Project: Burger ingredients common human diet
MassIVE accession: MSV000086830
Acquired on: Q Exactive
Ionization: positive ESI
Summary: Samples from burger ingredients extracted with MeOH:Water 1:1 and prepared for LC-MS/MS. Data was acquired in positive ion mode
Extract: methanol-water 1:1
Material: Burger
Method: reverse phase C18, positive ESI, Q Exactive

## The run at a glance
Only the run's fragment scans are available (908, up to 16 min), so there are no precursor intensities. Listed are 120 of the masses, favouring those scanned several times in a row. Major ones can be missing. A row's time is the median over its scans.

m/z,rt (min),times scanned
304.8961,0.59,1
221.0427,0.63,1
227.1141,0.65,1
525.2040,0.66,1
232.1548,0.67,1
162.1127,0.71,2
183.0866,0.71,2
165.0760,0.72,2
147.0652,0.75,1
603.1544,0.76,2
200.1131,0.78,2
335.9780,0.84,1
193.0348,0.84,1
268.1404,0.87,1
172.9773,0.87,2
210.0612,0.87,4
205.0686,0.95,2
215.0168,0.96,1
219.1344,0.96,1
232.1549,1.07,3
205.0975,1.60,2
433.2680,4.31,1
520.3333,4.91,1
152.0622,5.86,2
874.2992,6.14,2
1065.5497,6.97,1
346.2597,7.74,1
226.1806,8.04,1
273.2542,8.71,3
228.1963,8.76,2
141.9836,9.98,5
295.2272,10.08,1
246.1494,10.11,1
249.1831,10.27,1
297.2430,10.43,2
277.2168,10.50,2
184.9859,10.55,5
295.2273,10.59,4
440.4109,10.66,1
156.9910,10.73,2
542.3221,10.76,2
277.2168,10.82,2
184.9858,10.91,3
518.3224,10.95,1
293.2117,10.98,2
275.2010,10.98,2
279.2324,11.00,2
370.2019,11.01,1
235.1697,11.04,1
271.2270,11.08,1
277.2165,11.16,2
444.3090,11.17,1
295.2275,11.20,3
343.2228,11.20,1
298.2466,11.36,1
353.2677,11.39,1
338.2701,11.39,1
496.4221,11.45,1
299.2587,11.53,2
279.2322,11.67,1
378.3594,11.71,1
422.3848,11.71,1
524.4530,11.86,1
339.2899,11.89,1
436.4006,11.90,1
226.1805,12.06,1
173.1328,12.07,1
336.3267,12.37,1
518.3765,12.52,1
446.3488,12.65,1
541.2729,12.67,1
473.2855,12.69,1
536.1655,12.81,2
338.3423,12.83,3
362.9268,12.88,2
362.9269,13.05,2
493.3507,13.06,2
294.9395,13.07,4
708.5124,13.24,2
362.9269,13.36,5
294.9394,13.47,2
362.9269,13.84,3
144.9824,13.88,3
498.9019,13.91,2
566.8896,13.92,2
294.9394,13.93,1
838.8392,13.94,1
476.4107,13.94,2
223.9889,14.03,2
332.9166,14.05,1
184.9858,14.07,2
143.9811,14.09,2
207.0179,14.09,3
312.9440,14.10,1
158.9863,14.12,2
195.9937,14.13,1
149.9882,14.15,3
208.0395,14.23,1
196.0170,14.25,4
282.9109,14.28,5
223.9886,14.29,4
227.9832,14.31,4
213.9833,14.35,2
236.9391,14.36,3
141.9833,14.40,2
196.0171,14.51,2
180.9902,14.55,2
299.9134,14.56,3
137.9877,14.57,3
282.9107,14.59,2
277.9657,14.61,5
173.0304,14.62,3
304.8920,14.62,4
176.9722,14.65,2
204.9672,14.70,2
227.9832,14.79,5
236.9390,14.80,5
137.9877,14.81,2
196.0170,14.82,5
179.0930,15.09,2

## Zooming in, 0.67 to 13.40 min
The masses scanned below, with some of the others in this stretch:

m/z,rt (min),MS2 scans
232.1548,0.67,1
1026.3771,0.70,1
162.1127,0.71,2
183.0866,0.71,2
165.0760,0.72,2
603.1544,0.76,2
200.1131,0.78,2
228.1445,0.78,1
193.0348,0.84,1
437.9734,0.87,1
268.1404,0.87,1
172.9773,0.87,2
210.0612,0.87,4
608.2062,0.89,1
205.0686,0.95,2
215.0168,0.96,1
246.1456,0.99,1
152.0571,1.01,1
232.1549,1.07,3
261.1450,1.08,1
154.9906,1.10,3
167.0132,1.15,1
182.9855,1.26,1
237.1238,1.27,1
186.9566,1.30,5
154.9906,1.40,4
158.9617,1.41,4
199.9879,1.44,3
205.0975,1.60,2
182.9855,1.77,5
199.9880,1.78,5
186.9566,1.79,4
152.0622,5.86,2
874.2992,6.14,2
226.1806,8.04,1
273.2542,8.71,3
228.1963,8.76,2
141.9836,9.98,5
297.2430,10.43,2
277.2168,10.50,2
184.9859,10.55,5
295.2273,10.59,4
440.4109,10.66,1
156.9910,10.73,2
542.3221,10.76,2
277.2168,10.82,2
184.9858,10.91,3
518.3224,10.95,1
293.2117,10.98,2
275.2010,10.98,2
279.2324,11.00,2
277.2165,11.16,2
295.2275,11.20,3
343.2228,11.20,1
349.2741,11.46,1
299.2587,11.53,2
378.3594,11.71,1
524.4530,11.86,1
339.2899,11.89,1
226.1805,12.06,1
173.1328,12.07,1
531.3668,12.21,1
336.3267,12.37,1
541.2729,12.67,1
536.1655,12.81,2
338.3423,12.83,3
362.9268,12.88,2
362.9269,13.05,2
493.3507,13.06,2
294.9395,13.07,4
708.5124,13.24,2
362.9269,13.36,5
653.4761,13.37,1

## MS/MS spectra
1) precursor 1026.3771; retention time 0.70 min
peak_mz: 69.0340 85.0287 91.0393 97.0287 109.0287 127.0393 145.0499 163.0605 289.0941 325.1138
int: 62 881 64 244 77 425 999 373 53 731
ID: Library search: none. No confident formula.

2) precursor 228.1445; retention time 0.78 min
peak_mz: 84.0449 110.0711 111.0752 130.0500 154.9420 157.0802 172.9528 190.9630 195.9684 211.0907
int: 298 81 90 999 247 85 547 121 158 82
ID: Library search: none. No confident formula.

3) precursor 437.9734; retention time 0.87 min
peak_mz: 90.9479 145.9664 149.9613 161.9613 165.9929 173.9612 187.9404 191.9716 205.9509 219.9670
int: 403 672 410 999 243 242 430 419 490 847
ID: Likely inorganic or metal-containing ion.

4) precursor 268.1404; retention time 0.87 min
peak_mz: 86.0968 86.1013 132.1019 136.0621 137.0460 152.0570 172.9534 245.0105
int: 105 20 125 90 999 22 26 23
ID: C11H18N5O3+; most likely C11H17N5O3 as [M+H]+. No structure assigned. Likely class: Carboxylic acids and derivatives.
Fragment ions: 86.0968 = C5H12N+ | 132.1019 = C6H14NO2+ | 136.0621 = C5H6N5+ | 137.0460 = C5H5N4O+

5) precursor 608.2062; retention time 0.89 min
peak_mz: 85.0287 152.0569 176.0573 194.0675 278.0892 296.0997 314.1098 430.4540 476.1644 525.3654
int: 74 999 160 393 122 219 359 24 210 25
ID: C22H34N5O15+; most likely C22H33N5O15 as [M+H]+. No structure assigned.
Fragment ions: 85.0287 = C4H5O2+ | 152.0569 = C5H6N5O+ | 176.0573 = C7H6N5O+ | 194.0675 = C7H8N5O2+ | 278.0892 = C11H12N5O4+ | 296.0997 = C11H14N5O5+ | 314.1098 = C11H16N5O6+

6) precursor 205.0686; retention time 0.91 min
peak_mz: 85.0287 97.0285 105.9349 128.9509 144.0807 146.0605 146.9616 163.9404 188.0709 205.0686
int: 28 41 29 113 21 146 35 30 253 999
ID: Best ion formula, uncertain: C6H14NaO6+.

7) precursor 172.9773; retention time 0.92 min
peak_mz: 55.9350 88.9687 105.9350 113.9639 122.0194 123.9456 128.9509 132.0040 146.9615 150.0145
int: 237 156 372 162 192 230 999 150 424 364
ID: Likely inorganic or metal-containing ion.

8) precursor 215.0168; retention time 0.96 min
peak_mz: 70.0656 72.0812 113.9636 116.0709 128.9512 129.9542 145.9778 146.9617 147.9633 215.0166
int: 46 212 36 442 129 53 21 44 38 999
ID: Likely inorganic or metal-containing ion. This scan alone may not settle the call.

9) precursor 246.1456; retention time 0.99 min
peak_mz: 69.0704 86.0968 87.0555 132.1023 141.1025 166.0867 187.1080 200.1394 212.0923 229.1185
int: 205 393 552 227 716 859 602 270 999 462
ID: C10H20N3O4+; most likely C10H19N3O4 as [M+H]+. No structure assigned. Likely class: Carboxylic acids and derivatives.
Fragment ions: 69.0704 = C5H9+ | 86.0968 = C5H12N+ | 87.0555 = C3H7N2O+ | 132.1023 = C6H14NO2+ | 141.1025 = C7H13N2O+ | 166.0867 = C9H12NO2+ | 187.1080 = C8H15N2O3+ (loss of C2H5NO) | 200.1394 = C9H18N3O2+ (loss of CH2O2) | 229.1185 = C10H17N2O4+ (loss of NH3)
Candidates for C10H19N3O4 [M+H]+, with the chance of each: Asparaginyl-Isoleucine, CCC(C)C(NC(=O)C(N)CC(N)=O)C(=O)O: 0.18 | Asn-Leu, CC(C)CC(NC(=O)C(N)CC(N)=O)C(=O)O: 0.04 | something else: 0.78

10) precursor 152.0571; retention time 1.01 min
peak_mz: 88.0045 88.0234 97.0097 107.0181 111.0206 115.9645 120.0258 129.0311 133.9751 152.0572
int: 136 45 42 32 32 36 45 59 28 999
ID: Ion formula C5H6N5O+; adduct and structure open. This scan alone may not settle the call.

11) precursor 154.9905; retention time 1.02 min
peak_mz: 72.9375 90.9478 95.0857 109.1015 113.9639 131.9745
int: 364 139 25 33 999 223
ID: Likely inorganic or metal-containing ion.

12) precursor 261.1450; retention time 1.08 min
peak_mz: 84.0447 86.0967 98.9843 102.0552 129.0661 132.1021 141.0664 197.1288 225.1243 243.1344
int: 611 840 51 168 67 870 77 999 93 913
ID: [M+H]+ of C11H20N2O5; a weak lead is Glu-Leu, CC(C)CC(NC(=O)C(N)CCC(=O)O)C(=O)O or something close to it. Likely class: Carboxylic acids and derivatives.
Fragment ions: 84.0447 = C4H6NO+ | 86.0967 = C5H12N+ | 102.0552 = C4H8NO2+ | 129.0661 = C5H9N2O2+ | 132.1021 = C6H14NO2+ | 141.0664 = C6H9N2O2+ | 197.1288 = C10H17N2O2+ (loss of CH2O2 + H2O) | 225.1243 = C11H17N2O3+ (loss of 2 H2O) | 243.1344 = C11H19N2O4+ (loss of H2O)
Candidates for C11H20N2O5 [M+H]+, with the chance of each: Glu-Leu, CC(C)CC(NC(=O)C(N)CCC(=O)O)C(=O)O: 0.41 | something else: 0.59

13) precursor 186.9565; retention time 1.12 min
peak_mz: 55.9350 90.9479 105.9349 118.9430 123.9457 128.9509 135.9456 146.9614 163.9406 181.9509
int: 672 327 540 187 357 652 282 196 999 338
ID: Likely inorganic or metal-containing ion.

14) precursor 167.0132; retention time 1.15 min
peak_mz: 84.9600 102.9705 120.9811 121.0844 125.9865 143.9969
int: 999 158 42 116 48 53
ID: Likely inorganic or metal-containing ion.

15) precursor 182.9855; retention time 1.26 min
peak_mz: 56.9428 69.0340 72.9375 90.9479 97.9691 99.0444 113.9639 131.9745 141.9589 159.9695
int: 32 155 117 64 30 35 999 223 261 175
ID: Likely inorganic or metal-containing ion.

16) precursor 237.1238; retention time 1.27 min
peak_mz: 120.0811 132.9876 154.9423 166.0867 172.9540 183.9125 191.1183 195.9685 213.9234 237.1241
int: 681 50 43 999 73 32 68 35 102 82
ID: C12H17N2O3+; most likely C12H16N2O3 as [M+H]+. No structure assigned. This scan alone may not settle the call.
Fragment ions: 120.0811 = C8H10N+ | 166.0867 = C9H12NO2+ (loss of C3H5NO) | 191.1183 = C11H15N2O+ (loss of CH2O2) | 237.1241 = precursor
Candidates for C12H16N2O3 [M+H]+, with the chance of each: Ala-phe, CC(N)C(=O)NC(Cc1ccccc1)C(=O)O: 0.14 | something else: 0.86

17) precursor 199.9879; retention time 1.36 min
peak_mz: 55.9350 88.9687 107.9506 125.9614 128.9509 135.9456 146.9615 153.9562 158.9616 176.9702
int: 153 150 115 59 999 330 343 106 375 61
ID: Likely inorganic or metal-containing ion.

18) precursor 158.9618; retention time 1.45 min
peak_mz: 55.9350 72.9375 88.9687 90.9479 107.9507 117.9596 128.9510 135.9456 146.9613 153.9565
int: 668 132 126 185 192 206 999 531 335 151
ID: Likely salt cluster ion.

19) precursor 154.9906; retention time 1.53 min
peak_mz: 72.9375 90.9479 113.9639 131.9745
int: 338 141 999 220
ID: Likely inorganic or metal-containing ion.

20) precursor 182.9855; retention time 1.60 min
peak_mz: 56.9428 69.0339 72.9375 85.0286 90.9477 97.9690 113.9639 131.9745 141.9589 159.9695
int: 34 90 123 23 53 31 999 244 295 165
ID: Likely inorganic or metal-containing ion.

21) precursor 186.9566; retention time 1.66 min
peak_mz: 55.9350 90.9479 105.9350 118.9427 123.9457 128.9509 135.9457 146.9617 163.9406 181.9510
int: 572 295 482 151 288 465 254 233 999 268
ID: Likely inorganic or metal-containing ion.

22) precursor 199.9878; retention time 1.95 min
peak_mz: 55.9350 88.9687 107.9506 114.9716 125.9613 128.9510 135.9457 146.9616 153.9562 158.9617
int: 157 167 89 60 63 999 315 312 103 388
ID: Likely inorganic or metal-containing ion.

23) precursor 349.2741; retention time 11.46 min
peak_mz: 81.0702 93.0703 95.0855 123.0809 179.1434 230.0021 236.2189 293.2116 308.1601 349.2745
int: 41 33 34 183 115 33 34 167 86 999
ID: Best ion formula, uncertain: C22H37O3+.
Fragment ions: 81.0702 = C6H9+ | 93.0703 = C7H9+ | 95.0855 = C7H11+ | 123.0809 = C8H11O+ | 179.1434 = C12H19O+ | 293.2116 = C18H29O3+ (loss of C4H8) | 349.2745 = precursor

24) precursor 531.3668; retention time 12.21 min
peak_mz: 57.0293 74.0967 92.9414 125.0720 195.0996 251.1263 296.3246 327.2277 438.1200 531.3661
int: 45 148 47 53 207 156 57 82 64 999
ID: Ion formula C30H52NaO6+; adduct and structure open. This scan alone may not settle the call.

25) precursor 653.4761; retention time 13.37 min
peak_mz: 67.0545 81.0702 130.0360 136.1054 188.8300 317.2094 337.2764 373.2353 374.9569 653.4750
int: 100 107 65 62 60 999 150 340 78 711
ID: Best ion formula, uncertain: C39H66NaO6+.
Fragment ions: 67.0545 = C5H7+ | 81.0702 = C6H9+ | 317.2094 = C18H30NaO3+ | 373.2353 = C21H34NaO4+ | 653.4750 = precursor

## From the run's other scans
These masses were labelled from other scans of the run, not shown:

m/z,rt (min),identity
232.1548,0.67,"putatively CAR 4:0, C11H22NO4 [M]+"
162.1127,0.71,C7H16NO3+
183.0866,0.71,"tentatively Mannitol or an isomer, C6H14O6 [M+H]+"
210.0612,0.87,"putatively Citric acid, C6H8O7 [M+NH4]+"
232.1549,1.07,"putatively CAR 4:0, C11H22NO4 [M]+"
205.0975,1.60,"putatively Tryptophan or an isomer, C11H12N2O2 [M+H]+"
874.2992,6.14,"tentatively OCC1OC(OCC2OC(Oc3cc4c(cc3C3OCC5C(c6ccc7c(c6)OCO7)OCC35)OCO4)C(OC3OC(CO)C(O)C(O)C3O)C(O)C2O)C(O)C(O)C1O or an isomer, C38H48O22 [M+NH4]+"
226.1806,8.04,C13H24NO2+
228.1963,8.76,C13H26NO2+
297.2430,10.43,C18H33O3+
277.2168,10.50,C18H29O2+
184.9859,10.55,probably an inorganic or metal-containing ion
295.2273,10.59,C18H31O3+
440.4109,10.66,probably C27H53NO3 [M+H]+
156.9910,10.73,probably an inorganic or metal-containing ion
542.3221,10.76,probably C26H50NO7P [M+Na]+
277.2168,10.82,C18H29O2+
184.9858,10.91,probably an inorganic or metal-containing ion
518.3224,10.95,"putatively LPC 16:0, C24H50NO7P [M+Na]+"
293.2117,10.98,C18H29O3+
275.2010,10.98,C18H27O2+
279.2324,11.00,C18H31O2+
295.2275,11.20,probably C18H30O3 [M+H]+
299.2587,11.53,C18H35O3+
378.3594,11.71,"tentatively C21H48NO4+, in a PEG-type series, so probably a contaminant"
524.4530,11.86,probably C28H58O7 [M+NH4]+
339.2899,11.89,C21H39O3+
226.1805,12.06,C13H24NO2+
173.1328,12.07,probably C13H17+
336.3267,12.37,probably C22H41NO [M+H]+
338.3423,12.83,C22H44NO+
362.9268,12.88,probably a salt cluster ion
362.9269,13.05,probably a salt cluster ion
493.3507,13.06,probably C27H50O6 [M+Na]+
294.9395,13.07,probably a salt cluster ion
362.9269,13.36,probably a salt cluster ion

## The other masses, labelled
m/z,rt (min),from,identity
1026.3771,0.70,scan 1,unknown
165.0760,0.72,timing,probably [M+H-H2O]+ of the molecule that gives 183.0866 (tentatively Mannitol or an isomer)
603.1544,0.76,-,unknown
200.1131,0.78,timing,probably [M+NH4]+ of the molecule that gives 183.0866 (tentatively Mannitol or an isomer)
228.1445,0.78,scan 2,unknown
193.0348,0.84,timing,probably [M+H]+ of the molecule that gives 210.0612 (putatively Citric acid)
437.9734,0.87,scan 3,probably an inorganic or metal-containing ion
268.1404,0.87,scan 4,probably C11H17N5O3 [M+H]+
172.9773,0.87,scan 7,probably an inorganic or metal-containing ion
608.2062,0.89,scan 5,probably C22H33N5O15 [M+H]+
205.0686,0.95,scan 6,tentatively C6H14NaO6+
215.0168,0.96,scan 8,probably an inorganic or metal-containing ion
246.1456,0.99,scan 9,probably C10H19N3O4 [M+H]+
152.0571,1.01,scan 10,probably C5H6N5O+
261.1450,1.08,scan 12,"tentatively Glu-Leu or an isomer, C11H20N2O5 [M+H]+"
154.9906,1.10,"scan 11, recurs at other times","probably an inorganic or metal-containing ion (perhaps background, or a peak's tail)"
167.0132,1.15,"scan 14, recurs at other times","probably an inorganic or metal-containing ion (perhaps background, or a peak's tail)"
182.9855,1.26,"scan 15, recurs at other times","probably an inorganic or metal-containing ion (perhaps background, or a peak's tail)"
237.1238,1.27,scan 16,probably C12H16N2O3 [M+H]+
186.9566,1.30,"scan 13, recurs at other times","probably an inorganic or metal-containing ion (perhaps background, or a peak's tail)"
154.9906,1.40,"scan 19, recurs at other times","probably an inorganic or metal-containing ion (perhaps background, or a peak's tail)"
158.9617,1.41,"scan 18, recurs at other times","probably a salt cluster ion (perhaps background, or a peak's tail)"
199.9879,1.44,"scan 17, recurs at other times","probably an inorganic or metal-containing ion (perhaps background, or a peak's tail)"
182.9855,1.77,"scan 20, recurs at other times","probably an inorganic or metal-containing ion (perhaps background, or a peak's tail)"
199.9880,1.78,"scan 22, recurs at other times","probably an inorganic or metal-containing ion (perhaps background, or a peak's tail)"
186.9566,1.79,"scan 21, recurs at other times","probably an inorganic or metal-containing ion (perhaps background, or a peak's tail)"
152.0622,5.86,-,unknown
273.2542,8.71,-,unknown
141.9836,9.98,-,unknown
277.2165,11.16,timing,probably [M+H-H2O]+ of the molecule that gives 295.2275 (C18H30O3)
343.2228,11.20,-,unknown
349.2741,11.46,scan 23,tentatively C22H37O3+
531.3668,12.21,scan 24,probably C30H52NaO6+
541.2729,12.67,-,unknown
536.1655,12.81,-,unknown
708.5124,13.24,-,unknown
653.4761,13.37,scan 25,tentatively C39H66NaO6+

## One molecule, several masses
- At 0.71 min, 3 masses probably come from one molecule, tentatively Mannitol or an isomer (C6H14O6): 183.0866 [M+H]+, 200.1131 [M+NH4]+ and 165.0760 [M+H-H2O]+.
- At 0.87 min, 2 masses probably come from one molecule, putatively Citric acid (C6H8O7): 210.0612 [M+NH4]+ and 193.0348 [M+H]+.
- At 11.20 min, 2 masses probably come from one molecule, C18H30O3: 295.2275 [M+H]+ and 277.2165 [M+H-H2O]+.